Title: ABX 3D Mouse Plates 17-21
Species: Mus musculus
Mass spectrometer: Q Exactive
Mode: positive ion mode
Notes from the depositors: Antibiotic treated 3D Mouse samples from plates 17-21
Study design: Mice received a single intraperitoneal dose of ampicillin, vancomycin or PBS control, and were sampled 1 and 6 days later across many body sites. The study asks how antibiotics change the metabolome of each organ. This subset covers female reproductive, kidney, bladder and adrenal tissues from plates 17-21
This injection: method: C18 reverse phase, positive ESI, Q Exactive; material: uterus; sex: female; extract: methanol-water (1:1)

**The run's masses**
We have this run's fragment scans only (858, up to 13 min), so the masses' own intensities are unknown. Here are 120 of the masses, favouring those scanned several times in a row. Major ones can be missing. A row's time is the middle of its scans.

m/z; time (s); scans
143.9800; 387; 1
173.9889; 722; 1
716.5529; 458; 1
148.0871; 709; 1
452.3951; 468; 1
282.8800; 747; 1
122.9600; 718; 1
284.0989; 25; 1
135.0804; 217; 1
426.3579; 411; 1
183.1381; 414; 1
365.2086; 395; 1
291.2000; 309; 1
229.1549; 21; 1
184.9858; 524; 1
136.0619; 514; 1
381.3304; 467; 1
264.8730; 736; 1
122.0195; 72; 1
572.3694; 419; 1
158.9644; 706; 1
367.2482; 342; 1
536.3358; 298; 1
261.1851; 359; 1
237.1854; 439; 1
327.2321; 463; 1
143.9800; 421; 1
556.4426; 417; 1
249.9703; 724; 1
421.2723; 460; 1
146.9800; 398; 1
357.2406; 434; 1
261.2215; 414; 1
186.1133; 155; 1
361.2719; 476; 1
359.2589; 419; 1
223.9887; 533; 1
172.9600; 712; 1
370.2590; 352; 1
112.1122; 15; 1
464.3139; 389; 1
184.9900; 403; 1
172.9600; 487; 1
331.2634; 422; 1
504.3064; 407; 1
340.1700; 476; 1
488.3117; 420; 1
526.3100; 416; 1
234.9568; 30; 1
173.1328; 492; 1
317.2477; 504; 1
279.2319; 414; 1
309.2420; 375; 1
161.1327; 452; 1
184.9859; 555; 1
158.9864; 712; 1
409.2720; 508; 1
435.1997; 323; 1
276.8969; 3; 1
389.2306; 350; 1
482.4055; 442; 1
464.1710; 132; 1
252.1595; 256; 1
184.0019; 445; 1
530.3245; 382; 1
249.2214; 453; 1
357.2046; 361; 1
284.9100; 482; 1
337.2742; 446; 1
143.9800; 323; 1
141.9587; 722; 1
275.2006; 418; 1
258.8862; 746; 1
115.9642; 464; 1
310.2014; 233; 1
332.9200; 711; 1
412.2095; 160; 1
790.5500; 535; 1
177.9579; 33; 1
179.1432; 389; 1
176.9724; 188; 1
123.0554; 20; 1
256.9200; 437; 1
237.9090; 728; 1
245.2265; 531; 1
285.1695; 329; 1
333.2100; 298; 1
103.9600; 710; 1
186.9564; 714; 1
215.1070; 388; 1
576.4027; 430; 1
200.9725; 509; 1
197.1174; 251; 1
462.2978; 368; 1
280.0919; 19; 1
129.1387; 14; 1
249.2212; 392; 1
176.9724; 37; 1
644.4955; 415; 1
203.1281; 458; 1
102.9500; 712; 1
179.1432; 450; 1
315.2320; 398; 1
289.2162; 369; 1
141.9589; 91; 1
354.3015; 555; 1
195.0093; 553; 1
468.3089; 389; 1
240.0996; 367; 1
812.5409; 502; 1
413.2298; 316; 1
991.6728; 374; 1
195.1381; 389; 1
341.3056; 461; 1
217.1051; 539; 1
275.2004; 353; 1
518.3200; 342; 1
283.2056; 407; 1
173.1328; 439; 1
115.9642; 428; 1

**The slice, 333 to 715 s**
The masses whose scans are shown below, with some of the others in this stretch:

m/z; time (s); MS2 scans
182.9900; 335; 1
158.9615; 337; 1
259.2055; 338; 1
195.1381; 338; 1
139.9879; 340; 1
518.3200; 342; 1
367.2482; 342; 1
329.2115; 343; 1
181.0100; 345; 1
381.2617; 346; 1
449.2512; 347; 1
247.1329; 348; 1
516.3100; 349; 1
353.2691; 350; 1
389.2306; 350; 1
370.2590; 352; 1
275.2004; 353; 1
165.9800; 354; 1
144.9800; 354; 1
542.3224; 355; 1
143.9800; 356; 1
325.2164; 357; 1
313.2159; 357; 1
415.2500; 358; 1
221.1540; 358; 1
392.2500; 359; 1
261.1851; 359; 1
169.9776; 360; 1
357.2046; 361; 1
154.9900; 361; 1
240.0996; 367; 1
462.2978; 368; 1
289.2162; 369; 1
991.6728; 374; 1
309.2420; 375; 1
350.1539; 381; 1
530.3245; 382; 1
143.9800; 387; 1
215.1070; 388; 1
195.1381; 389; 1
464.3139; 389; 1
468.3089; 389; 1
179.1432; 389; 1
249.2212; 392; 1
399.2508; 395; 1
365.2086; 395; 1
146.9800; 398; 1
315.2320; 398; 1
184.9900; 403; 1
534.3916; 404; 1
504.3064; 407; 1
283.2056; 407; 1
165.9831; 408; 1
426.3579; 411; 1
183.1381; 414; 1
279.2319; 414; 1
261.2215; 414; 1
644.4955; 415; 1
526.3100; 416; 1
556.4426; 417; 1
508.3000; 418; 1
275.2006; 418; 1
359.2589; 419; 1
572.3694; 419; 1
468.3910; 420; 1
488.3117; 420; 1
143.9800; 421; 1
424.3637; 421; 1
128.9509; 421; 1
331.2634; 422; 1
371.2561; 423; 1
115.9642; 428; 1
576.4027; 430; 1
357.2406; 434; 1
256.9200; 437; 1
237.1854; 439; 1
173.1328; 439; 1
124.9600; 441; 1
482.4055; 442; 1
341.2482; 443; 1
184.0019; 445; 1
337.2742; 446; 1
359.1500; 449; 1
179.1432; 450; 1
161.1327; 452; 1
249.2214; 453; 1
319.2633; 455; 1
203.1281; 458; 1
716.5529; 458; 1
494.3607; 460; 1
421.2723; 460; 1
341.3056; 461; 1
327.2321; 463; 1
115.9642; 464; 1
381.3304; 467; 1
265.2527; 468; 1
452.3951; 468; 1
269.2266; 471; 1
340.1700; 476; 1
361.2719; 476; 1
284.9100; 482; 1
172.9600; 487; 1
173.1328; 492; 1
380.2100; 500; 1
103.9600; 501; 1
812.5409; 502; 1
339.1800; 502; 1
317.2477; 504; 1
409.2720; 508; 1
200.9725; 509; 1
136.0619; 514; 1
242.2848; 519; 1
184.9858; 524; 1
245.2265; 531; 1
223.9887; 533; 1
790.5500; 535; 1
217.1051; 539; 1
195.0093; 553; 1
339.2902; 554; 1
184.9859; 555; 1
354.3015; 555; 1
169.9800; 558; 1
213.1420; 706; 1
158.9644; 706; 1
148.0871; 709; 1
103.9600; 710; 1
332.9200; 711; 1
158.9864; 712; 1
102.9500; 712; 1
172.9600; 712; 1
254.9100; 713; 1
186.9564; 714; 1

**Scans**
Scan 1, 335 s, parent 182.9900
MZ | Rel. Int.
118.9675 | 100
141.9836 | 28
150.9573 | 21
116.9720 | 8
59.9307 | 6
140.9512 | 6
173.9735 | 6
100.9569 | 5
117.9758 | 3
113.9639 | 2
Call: Reads as inorganic or metal-containing ion. (p = 0.80)

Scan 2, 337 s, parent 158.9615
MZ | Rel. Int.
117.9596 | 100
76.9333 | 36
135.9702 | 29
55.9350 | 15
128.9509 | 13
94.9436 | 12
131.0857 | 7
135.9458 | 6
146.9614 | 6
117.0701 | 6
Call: Reads as salt cluster ion. (p = 0.80)

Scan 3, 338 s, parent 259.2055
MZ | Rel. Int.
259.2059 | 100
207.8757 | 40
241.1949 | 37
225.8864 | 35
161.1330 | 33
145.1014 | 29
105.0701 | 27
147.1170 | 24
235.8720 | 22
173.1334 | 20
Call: Ion formula C18H27O+; adduct and structure open. (p = 1.00).
Annotated peaks:
- m/z 105.0701 C8H9+
- m/z 145.1014 C11H13+
- m/z 147.1170 C11H15+
- m/z 161.1330 C12H17+
- m/z 173.1334 C13H17+
- m/z 241.1949 C18H25+
- m/z 259.2059 C18H27O+ (precursor)

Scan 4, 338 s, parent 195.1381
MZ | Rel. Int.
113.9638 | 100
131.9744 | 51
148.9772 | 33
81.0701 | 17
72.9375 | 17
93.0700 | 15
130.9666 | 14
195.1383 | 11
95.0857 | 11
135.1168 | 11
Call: Ion formula C12H19O2+; adduct and structure open. Much of the strong signal is not assigned to this ion.

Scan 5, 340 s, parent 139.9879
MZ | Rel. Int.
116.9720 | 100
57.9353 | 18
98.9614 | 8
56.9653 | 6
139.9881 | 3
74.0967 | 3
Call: Reads as inorganic or metal-containing ion. This scan alone may not settle the call. (p = 0.78)

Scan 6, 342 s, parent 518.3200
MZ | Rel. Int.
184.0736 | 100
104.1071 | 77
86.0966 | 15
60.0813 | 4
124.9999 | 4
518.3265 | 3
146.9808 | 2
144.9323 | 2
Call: Low-mass fragments fit 104.1071 C5H14NO+, 86.0966 C5H12N+. Possible markers: 104.1071 (choline).

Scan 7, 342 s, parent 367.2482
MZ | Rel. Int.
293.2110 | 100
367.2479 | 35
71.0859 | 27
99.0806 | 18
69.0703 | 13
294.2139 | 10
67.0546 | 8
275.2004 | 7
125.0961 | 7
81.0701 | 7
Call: Tentative composition C21H35O5+. (p = 0.85).
Annotated peaks:
- m/z 67.0546 C5H7+
- m/z 69.0703 C5H9+
- m/z 71.0859 C5H11+
- m/z 81.0701 C6H9+
- m/z 99.0806 C6H11O+
- m/z 125.0961 C8H13O+
- m/z 275.2004 C18H27O2+
- m/z 293.2110 C18H29O3+
- m/z 367.2479 C21H35O5+ (precursor)

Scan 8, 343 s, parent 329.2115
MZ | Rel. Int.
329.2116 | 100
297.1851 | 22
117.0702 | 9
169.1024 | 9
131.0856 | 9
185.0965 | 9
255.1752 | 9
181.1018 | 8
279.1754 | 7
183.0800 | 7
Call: Ion formula C21H29O3+; adduct and structure open. (p = 0.95).
Annotated peaks:
- m/z 117.0702 C9H9+
- m/z 131.0856 C10H11+
- m/z 181.1018 C14H13+
- m/z 183.0800 C13H11O+
- m/z 185.0965 C13H13O+
- m/z 255.1752 C18H23O+
- m/z 279.1754 C20H23O+
- m/z 297.1851 C20H25O2+
- m/z 329.2116 C21H29O3+ (precursor)

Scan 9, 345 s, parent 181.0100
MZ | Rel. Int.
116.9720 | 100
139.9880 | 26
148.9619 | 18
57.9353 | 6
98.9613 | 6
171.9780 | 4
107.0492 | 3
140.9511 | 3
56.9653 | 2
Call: Reads as inorganic or metal-containing ion. (p = 0.80)

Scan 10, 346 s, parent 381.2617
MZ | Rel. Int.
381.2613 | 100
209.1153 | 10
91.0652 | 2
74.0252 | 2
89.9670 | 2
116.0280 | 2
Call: Tentative composition C20H38NaO5+. (p = 0.64).
Annotated peaks:
- m/z 209.1153 C10H18NaO3+
- m/z 381.2613 C20H38NaO5+ (precursor)

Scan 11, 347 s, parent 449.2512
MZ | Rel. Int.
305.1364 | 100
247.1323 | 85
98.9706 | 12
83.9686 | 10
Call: Tentative composition C23H38NaO7+. (p = 0.85).
Annotated peaks:
- m/z 247.1323 C15H19O3+
- m/z 305.1364 C15H22NaO5+

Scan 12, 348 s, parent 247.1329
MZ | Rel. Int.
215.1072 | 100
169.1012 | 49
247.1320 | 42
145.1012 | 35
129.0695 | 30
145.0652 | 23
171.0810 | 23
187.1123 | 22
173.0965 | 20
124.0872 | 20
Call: Ion formula C15H19O3+; adduct and structure open. (p = 1.00).
Annotated peaks:
- m/z 129.0695 C10H9+
- m/z 145.0652 C10H9O+
- m/z 145.1012 C11H13+
- m/z 169.1012 C13H13+
- m/z 171.0810 C12H11O+
- m/z 173.0965 C12H13O+
- m/z 187.1123 C13H15O+
- m/z 215.1072 C14H15O2+
- m/z 247.1320 C15H19O3+ (precursor)

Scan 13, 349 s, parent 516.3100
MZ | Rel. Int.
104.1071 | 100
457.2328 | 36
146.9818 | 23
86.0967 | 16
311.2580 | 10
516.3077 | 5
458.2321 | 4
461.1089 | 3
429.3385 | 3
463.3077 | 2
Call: Low-mass fragments fit 104.1071 C5H14NO+, 86.0967 C5H12N+. Possible markers: 104.1071 (choline), 86.0967 (leucine or isoleucine immonium).

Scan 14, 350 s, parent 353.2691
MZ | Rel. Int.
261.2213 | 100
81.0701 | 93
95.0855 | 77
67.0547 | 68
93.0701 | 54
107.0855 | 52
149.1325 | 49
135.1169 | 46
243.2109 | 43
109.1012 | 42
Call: A weak lead: MG 18:3, C21H36O4, [M+H]+. (p = 0.57).
Annotated peaks:
- m/z 67.0547 C5H7+
- m/z 81.0701 C6H9+
- m/z 93.0701 C7H9+
- m/z 95.0855 C7H11+
- m/z 107.0855 C8H11+
- m/z 109.1012 C8H13+
- m/z 135.1169 C10H15+
- m/z 149.1325 C11H17+
- m/z 243.2109 C18H27+
- m/z 261.2213 C18H29O+

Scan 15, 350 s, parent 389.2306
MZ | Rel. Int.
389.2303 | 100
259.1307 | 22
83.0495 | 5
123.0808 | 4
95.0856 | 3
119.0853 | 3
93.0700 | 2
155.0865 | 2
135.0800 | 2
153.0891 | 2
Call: Tentative composition C21H34NaO5+. (p = 0.67).
Annotated peaks:
- m/z 83.0495 C5H7O+
- m/z 93.0700 C7H9+
- m/z 95.0856 C7H11+
- m/z 119.0853 C9H11+
- m/z 123.0808 C8H11O+
- m/z 135.0800 C9H11O+
- m/z 153.0891 C7H14NaO2+
- m/z 155.0865 C12H11+
- m/z 259.1307 C14H20NaO3+
- m/z 389.2303 C21H34NaO5+ (precursor)

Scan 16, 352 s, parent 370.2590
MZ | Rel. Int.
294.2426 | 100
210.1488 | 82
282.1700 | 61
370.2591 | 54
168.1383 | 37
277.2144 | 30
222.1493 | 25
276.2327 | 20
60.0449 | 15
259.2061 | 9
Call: Tentative formulas, best first: C20H36NO5+ 0.81. Under C20H36NO5+: assigned product ions: 294.2426 C18H32NO2+, 282.1700 C15H24NO4+, 276.2327 C18H30NO+, 259.2061 C18H27O+, 222.1493 C13H20NO2+, 210.1488 C12H20NO2+, 168.1383 C10H18NO+, 60.0449 C2H6NO+.

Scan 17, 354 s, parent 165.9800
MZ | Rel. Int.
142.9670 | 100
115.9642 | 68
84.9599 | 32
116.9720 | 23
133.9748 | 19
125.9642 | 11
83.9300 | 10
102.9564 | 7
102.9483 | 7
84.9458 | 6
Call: Reads as inorganic or metal-containing ion. (p = 0.80)

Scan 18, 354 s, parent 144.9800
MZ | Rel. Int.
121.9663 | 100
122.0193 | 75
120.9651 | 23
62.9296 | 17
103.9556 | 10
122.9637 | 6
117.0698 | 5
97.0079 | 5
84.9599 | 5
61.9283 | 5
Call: Reads as inorganic or metal-containing ion. (p = 0.80)

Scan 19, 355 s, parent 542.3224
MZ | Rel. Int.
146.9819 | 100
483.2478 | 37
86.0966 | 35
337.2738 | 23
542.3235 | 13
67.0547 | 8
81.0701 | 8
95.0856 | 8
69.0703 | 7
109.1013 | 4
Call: Likely the lipid LPC 18:2 (C26H50NO7P, [M+Na]+). (p = 0.84).
Annotated peaks:
- m/z 67.0547 C5H7+
- m/z 69.0703 C5H9+
- m/z 81.0701 C6H9+
- m/z 86.0966 C5H12N+
- m/z 95.0856 C7H11+
- m/z 146.9819 C2H5NaO4P+
- m/z 337.2738 C21H37O3+
- m/z 483.2478 C23H41NaO7P+
- m/z 542.3235 C26H50NNaO7P+ (precursor)

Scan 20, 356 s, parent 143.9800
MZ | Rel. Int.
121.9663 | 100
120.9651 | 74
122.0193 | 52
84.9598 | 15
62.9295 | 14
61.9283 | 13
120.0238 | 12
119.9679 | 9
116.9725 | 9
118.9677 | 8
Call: Reads as inorganic or metal-containing ion. (p = 0.80)

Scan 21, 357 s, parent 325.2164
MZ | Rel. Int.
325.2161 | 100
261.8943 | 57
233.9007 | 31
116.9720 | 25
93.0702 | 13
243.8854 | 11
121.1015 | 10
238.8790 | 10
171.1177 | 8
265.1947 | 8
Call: Tentative composition C22H29O2+. Much of the strong signal is not assigned to this ion.

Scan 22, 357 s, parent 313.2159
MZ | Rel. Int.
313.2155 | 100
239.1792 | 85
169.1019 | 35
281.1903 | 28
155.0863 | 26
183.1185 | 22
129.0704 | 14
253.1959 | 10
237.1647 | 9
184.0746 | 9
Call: Tentative composition C21H29O2+. (p = 0.78).
Annotated peaks:
- m/z 129.0704 C10H9+
- m/z 155.0863 C12H11+
- m/z 169.1019 C13H13+
- m/z 237.1647 C18H21+
- m/z 239.1792 C18H23+
- m/z 253.1959 C19H25+
- m/z 281.1903 C20H25O+
- m/z 313.2155 C21H29O2+ (precursor)

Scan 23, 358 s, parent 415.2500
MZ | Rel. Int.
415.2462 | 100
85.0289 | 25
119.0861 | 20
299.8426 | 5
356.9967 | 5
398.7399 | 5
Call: Low-mass fragments fit 119.0861 C9H11+, 85.0289 C4H5O2+. Tentative formulas, best first: C25H35O5+ 0.10.

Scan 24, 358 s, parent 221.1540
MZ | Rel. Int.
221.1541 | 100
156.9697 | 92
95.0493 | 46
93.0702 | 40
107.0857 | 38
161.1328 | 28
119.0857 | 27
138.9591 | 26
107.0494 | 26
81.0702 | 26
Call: Ion formula C14H21O2+; adduct and structure open. (p = 1.00).
Annotated peaks:
- m/z 81.0702 C6H9+
- m/z 93.0702 C7H9+
- m/z 95.0493 C6H7O+
- m/z 107.0494 C7H7O+
- m/z 107.0857 C8H11+
- m/z 119.0857 C9H11+
- m/z 161.1328 C12H17+
- m/z 221.1541 C14H21O2+ (precursor)

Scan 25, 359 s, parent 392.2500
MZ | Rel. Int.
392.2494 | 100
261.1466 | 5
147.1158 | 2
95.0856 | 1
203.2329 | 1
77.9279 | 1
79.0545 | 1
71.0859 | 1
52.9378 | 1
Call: Low-mass fragments fit 95.0856 C7H11+, 79.0545 C6H7+, 71.0859 C5H11+.

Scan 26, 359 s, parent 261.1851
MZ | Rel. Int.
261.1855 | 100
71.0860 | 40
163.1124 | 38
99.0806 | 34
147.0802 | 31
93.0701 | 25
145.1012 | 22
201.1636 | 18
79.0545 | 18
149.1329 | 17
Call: A weak lead: FA 17:4;O, C17H26O3, [M+H-H2O]+. (p = 0.64).
Annotated peaks:
- m/z 71.0860 C5H11+
- m/z 79.0545 C6H7+
- m/z 93.0701 C7H9+
- m/z 99.0806 C6H11O+
- m/z 145.1012 C11H13+
- m/z 147.0802 C10H11O+
- m/z 149.1329 C11H17+
- m/z 163.1124 C11H15O+
- m/z 201.1636 C15H21+
- m/z 261.1855 C17H25O2+ (precursor)

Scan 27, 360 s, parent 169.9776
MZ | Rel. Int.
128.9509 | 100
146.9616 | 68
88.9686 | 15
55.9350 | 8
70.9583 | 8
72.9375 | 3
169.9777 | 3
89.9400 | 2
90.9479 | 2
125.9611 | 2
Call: Reads as inorganic or metal-containing ion. (p = 0.80)

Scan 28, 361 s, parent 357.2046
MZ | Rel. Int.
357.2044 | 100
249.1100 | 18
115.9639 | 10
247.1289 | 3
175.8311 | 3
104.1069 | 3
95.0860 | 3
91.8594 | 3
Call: Tentative composition C20H30NaO4+. This scan alone may not settle the call.

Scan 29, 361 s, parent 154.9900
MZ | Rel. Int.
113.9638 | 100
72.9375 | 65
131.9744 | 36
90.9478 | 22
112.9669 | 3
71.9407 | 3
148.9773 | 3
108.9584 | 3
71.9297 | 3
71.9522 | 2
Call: Reads as inorganic or metal-containing ion. (p = 0.80)

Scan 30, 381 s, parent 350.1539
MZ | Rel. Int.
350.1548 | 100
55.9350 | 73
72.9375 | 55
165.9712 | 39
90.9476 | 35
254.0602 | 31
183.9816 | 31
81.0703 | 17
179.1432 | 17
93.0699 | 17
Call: Low-mass fragments fit 93.0699 C7H9+, 81.0703 C6H9+.

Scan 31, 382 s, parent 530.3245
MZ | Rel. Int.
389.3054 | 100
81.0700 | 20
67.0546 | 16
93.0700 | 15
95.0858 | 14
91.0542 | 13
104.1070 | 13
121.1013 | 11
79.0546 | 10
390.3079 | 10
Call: Ion formula C27H49NO7P+; adduct and structure open. (p = 1.00). Class: Glycerophospholipids.
Annotated peaks:
- m/z 67.0546 C5H7+
- m/z 79.0546 C6H7+
- m/z 81.0700 C6H9+
- m/z 91.0542 C7H7+
- m/z 93.0700 C7H9+
- m/z 95.0858 C7H11+
- m/z 104.1070 C5H14NO+
- m/z 121.1013 C9H13+
- m/z 389.3054 C25H41O3+

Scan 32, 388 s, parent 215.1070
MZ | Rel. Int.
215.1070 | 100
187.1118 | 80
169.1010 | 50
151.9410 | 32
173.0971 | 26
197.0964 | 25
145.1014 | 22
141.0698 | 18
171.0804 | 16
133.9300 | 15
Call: Ion formula C14H15O2+; adduct and structure open. (p = 1.00).
Annotated peaks:
- m/z 141.0698 C11H9+
- m/z 145.1014 C11H13+
- m/z 169.1010 C13H13+
- m/z 171.0804 C12H11O+
- m/z 173.0971 C12H13O+
- m/z 187.1118 C13H15O+
- m/z 197.0964 C14H13O+
- m/z 215.1070 C14H15O2+ (precursor)

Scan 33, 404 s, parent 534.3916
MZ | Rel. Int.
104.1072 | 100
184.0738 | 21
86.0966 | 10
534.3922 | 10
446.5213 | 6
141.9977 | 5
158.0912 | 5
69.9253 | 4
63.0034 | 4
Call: Ion formula C28H57NO6P+; adduct and structure open. (p = 0.99).
Annotated peaks:
- m/z 86.0966 C5H12N+
- m/z 104.1072 C5H14NO+
- m/z 184.0738 C5H15NO4P+
- m/z 534.3922 C28H57NO6P+ (precursor)

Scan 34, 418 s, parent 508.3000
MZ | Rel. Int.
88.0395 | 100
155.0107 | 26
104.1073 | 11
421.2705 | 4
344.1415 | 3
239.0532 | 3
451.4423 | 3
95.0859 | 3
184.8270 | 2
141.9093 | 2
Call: Low-mass fragments fit 104.1073 C5H14NO+, 88.0395 C3H6NO2+.

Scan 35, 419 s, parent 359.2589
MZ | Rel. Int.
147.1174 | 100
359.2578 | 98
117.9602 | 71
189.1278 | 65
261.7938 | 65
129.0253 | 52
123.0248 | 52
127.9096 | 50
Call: Likely formula C23H34O3 ([M+H]+, ion C23H35O3+).

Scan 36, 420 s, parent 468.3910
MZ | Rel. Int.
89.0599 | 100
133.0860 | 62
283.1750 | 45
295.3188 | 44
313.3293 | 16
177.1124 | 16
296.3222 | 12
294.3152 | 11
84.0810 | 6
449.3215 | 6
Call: Likely formula C24H50O7 ([M+NH4]+, ion C24H54NO7+). (p = 0.89).
Annotated peaks:
- m/z 283.1750 C12H27O7+
Chance of each structure for C24H50O7 [M+NH4]+:
- Hexaethylene glycol monododecyl ether, CCCCCCCCCCCCOCCOCCOCCOCCOCCOCCO, p=15%
- CCCCCCCCCCC(C)OCCOCCOCCOCCOCCOCCO (in silico), p=5%
- CCCCCCCC(CCCC)OCCOCCOCCOCCOCCOCCO, p=4%
- other, p=76%

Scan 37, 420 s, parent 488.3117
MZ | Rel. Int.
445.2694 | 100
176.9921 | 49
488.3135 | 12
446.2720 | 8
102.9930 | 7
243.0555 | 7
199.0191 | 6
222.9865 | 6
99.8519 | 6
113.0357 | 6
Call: A weak lead: LPE O-18:1, C23H48NO6P, [M+Na]+. (p = 0.69).
Annotated peaks:
- m/z 176.9921 C3H7NaO5P+
- m/z 445.2694 C21H43NaO6P+
- m/z 488.3135 C23H48NNaO6P+ (precursor)

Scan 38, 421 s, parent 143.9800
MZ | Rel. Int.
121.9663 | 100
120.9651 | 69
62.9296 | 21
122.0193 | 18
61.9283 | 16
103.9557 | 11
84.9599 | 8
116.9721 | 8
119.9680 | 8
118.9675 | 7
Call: Reads as inorganic or metal-containing ion. (p = 0.80)

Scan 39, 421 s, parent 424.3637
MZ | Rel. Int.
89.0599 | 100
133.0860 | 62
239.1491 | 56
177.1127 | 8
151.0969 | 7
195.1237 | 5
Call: [M+NH4]+ of C22H46O6; probably Laureth-5, CCCCCCCCCCCCOCCOCCOCCOCCOCCO or a near isomer. (p = 0.78). Class: Organooxygen compounds.
Annotated peaks:
- m/z 151.0969 C6H15O4+
- m/z 195.1237 C8H19O5+
- m/z 239.1491 C10H23O6+
Chance of each structure for C22H46O6 [M+NH4]+:
- Laureth-5, CCCCCCCCCCCCOCCOCCOCCOCCOCCO, p=49%
- CCCCCCCCCCC(C)OCCOCCOCCOCCOCCO, p=17%
- CCCCCCCCCC(CC)OCCOCCOCCOCCOCCO, p=9%
- CCCCCCCC(CCCC)OCCOCCOCCOCCOCCO, p=4%
- other, p=21%

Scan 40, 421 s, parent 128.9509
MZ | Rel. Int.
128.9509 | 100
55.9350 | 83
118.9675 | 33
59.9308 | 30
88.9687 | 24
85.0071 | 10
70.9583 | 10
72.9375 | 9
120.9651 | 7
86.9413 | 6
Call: Reads as inorganic or metal-containing ion. (p = 0.80)

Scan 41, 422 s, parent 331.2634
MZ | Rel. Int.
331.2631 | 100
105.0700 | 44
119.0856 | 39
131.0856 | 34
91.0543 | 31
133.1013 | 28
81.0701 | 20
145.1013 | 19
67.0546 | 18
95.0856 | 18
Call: Likely formula C22H34O2 ([M+H]+, ion C22H35O2+). (p = 0.81). Class: Fatty Acyls.
Annotated peaks:
- m/z 67.0546 C5H7+
- m/z 81.0701 C6H9+
- m/z 91.0543 C7H7+
- m/z 95.0856 C7H11+
- m/z 105.0700 C8H9+
- m/z 119.0856 C9H11+
- m/z 131.0856 C10H11+
- m/z 133.1013 C10H13+
- m/z 145.1013 C11H13+
- m/z 331.2631 C22H35O2+ (precursor)

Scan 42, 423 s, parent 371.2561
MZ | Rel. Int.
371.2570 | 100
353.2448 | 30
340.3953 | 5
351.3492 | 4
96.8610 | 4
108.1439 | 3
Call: Ion formula C22H36NaO3+; adduct and structure open. (p = 0.92).
Annotated peaks:
- m/z 353.2448 C22H34NaO2+
- m/z 371.2570 C22H36NaO3+ (precursor)

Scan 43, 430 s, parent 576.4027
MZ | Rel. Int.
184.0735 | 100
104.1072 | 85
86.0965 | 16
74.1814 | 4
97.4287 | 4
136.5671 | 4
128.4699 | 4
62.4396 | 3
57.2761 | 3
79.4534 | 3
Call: Likely the lipid LPC 22:2 (C30H58NO7P, [M+H]+). (p = 0.82).
Annotated peaks:
- m/z 86.0965 C5H12N+
- m/z 104.1072 C5H14NO+
- m/z 184.0735 C5H15NO4P+

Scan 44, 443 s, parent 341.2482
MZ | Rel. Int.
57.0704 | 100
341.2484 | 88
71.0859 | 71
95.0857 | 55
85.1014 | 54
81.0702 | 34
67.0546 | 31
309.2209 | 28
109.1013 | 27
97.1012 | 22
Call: Tentative composition C23H33O2+. (p = 0.57).
Annotated peaks:
- m/z 57.0704 C4H9+
- m/z 67.0546 C5H7+
- m/z 71.0859 C5H11+
- m/z 81.0702 C6H9+
- m/z 85.1014 C6H13+
- m/z 95.0857 C7H11+
- m/z 97.1012 C7H13+
- m/z 109.1013 C8H13+
- m/z 309.2209 C22H29O+
- m/z 341.2484 C23H33O2+ (precursor)

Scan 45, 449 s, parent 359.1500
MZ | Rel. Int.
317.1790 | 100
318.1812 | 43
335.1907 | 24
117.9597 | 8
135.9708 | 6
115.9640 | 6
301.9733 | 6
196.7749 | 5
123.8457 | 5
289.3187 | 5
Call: Ion formula C20H23O6+; adduct and structure open. May be an in-source fragment. Much of the strong signal is not assigned to this ion.

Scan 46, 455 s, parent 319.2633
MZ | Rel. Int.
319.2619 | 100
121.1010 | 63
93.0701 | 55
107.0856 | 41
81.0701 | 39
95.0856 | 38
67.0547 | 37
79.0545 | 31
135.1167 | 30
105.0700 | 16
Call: Ion formula C21H35O2+; adduct and structure open. (p = 1.00).
Annotated peaks:
- m/z 67.0547 C5H7+
- m/z 79.0545 C6H7+
- m/z 81.0701 C6H9+
- m/z 93.0701 C7H9+
- m/z 95.0856 C7H11+
- m/z 105.0700 C8H9+
- m/z 107.0856 C8H11+
- m/z 121.1010 C9H13+
- m/z 135.1167 C10H15+
- m/z 319.2619 C21H35O2+ (precursor)

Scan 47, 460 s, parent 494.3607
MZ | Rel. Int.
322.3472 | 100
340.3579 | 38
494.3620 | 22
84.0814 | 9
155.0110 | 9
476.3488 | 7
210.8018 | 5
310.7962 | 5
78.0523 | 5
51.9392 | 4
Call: C25H52NO6P, seen as [M+H]+: LPE O-20:1. Double-bond position and branching are not determined.
Annotated peaks:
- m/z 84.0814 C5H10N+
- m/z 155.0110 C3H8O5P+
- m/z 322.3472 C22H44N+
- m/z 340.3579 C22H46NO+
- m/z 494.3620 C25H53NO6P+ (precursor)

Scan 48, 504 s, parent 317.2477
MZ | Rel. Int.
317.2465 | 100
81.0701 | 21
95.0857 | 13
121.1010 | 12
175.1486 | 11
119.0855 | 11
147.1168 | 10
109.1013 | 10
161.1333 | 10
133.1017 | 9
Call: A weak lead: FA 20:5 methyl ester, C21H32O2, [M+H]+. (p = 0.64).
Annotated peaks:
- m/z 81.0701 C6H9+
- m/z 95.0857 C7H11+
- m/z 109.1013 C8H13+
- m/z 119.0855 C9H11+
- m/z 121.1010 C9H13+
- m/z 133.1017 C10H13+
- m/z 147.1168 C11H15+
- m/z 161.1333 C12H17+
- m/z 175.1486 C13H19+
- m/z 317.2465 C21H33O2+ (precursor)

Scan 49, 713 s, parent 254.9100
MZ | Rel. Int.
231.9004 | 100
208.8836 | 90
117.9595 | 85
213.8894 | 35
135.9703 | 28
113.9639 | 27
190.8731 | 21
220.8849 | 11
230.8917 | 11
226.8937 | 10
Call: Reads as inorganic or metal-containing ion. (p = 0.80)

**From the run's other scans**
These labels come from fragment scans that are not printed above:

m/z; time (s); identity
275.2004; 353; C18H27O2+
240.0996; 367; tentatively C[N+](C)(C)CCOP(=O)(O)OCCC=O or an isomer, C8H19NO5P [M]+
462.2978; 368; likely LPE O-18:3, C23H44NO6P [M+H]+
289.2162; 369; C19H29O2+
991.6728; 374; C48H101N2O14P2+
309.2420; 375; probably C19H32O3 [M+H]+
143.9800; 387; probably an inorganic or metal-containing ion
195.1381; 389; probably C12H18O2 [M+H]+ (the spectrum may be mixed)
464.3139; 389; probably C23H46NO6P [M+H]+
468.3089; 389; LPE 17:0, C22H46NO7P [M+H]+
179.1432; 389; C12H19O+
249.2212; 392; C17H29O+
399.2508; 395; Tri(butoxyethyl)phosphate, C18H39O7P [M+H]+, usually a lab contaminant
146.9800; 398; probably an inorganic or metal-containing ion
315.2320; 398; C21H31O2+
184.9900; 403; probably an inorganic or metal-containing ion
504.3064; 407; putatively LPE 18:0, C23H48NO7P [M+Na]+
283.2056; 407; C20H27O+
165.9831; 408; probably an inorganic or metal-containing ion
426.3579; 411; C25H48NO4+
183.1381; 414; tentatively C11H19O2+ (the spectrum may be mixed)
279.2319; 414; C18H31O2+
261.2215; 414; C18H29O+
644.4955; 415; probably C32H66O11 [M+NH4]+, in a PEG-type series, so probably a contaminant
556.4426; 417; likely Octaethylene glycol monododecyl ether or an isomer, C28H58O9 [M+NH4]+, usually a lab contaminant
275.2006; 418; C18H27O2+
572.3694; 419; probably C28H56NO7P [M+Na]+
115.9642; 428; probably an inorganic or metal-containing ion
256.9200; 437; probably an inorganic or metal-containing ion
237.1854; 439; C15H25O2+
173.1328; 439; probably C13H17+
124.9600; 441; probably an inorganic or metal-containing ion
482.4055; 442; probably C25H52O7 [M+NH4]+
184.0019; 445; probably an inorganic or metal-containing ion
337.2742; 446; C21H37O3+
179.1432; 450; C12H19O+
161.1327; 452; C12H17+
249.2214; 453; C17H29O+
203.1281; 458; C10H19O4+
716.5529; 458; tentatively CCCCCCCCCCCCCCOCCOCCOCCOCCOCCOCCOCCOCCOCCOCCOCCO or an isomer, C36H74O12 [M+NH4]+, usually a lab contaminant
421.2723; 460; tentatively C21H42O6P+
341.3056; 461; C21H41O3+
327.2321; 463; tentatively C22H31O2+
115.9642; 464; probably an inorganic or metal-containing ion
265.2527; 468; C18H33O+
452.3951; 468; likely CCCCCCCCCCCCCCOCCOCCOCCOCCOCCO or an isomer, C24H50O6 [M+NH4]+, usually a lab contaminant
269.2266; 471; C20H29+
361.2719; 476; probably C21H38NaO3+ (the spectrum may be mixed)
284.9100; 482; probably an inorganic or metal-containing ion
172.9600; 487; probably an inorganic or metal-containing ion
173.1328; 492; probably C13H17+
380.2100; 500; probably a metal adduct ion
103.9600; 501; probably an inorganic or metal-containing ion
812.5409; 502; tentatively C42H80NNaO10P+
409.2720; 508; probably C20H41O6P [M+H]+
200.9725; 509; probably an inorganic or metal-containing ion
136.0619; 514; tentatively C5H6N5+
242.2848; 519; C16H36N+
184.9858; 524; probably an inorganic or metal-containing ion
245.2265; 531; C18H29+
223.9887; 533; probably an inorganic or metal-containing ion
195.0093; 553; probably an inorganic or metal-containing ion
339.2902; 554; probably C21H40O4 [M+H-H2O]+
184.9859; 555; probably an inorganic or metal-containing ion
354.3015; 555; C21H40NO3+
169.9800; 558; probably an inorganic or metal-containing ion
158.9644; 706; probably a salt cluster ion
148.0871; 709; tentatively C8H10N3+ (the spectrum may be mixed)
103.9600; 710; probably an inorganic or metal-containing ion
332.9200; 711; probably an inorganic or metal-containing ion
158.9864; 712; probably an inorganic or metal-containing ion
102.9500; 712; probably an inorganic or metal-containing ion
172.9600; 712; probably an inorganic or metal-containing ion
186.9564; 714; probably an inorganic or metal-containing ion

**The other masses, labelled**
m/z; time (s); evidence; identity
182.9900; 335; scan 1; probably an inorganic or metal-containing ion
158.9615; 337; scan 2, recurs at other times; probably a salt cluster ion (perhaps background, or a peak's tail)
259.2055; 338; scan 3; C18H27O+
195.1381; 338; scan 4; probably C12H19O2+ (the spectrum may be mixed)
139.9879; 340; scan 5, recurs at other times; probably an inorganic or metal-containing ion (perhaps background, or a peak's tail)
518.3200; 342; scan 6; unassigned
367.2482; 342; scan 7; tentatively C21H35O5+
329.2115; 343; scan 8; C21H29O3+
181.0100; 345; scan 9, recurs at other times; probably an inorganic or metal-containing ion (perhaps background, or a peak's tail)
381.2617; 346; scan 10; tentatively C20H38NaO5+
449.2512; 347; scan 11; tentatively C23H38NaO7+
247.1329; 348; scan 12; C15H19O3+
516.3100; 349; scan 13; unassigned
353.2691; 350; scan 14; tentatively MG 18:3, C21H36O4 [M+H]+
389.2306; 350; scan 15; tentatively C21H34NaO5+
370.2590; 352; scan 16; unassigned
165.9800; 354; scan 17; probably an inorganic or metal-containing ion
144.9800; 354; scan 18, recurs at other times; probably an inorganic or metal-containing ion (perhaps background, or a peak's tail)
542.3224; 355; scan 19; likely LPC 18:2, C26H50NO7P [M+Na]+
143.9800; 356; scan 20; probably an inorganic or metal-containing ion
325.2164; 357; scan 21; tentatively C22H29O2+ (the spectrum may be mixed)
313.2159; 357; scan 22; tentatively C21H29O2+
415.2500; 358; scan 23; unassigned
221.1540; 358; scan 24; C14H21O2+
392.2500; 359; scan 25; unassigned
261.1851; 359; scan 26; tentatively FA 17:4;O, C17H26O3 [M+H-H2O]+
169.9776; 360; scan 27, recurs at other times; probably an inorganic or metal-containing ion (perhaps background, or a peak's tail)
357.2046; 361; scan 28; tentatively C20H30NaO4+
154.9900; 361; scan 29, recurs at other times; probably an inorganic or metal-containing ion (perhaps background, or a peak's tail)
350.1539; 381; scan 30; unassigned
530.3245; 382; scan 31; C27H49NO7P+
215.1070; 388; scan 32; C14H15O2+
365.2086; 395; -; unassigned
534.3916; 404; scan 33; C28H57NO6P+
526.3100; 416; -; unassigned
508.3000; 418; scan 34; unassigned
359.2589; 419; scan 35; probably C23H34O3 [M+H]+
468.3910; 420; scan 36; probably C24H50O7 [M+NH4]+, in a PEG-type series, so probably a contaminant
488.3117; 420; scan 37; tentatively LPE O-18:1, C23H48NO6P [M+Na]+
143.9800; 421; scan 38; probably an inorganic or metal-containing ion
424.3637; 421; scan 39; likely Laureth-5 or an isomer, C22H46O6 [M+NH4]+, usually a lab contaminant
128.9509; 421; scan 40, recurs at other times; probably an inorganic or metal-containing ion (perhaps background, or a peak's tail)
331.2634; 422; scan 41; probably C22H34O2 [M+H]+
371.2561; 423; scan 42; C22H36NaO3+
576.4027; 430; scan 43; likely LPC 22:2, C30H58NO7P [M+H]+
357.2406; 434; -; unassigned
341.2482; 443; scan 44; tentatively C23H33O2+
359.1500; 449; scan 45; probably C20H23O6+ (the spectrum may be mixed)
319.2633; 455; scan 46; C21H35O2+
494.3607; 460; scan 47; putatively LPE O-20:1, C25H52NO6P [M+H]+
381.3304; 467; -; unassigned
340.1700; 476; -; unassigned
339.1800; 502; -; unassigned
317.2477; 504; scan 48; tentatively FA 20:5 methyl ester, C21H32O2 [M+H]+
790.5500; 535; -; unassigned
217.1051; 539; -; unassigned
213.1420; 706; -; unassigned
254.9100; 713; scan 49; probably an inorganic or metal-containing ion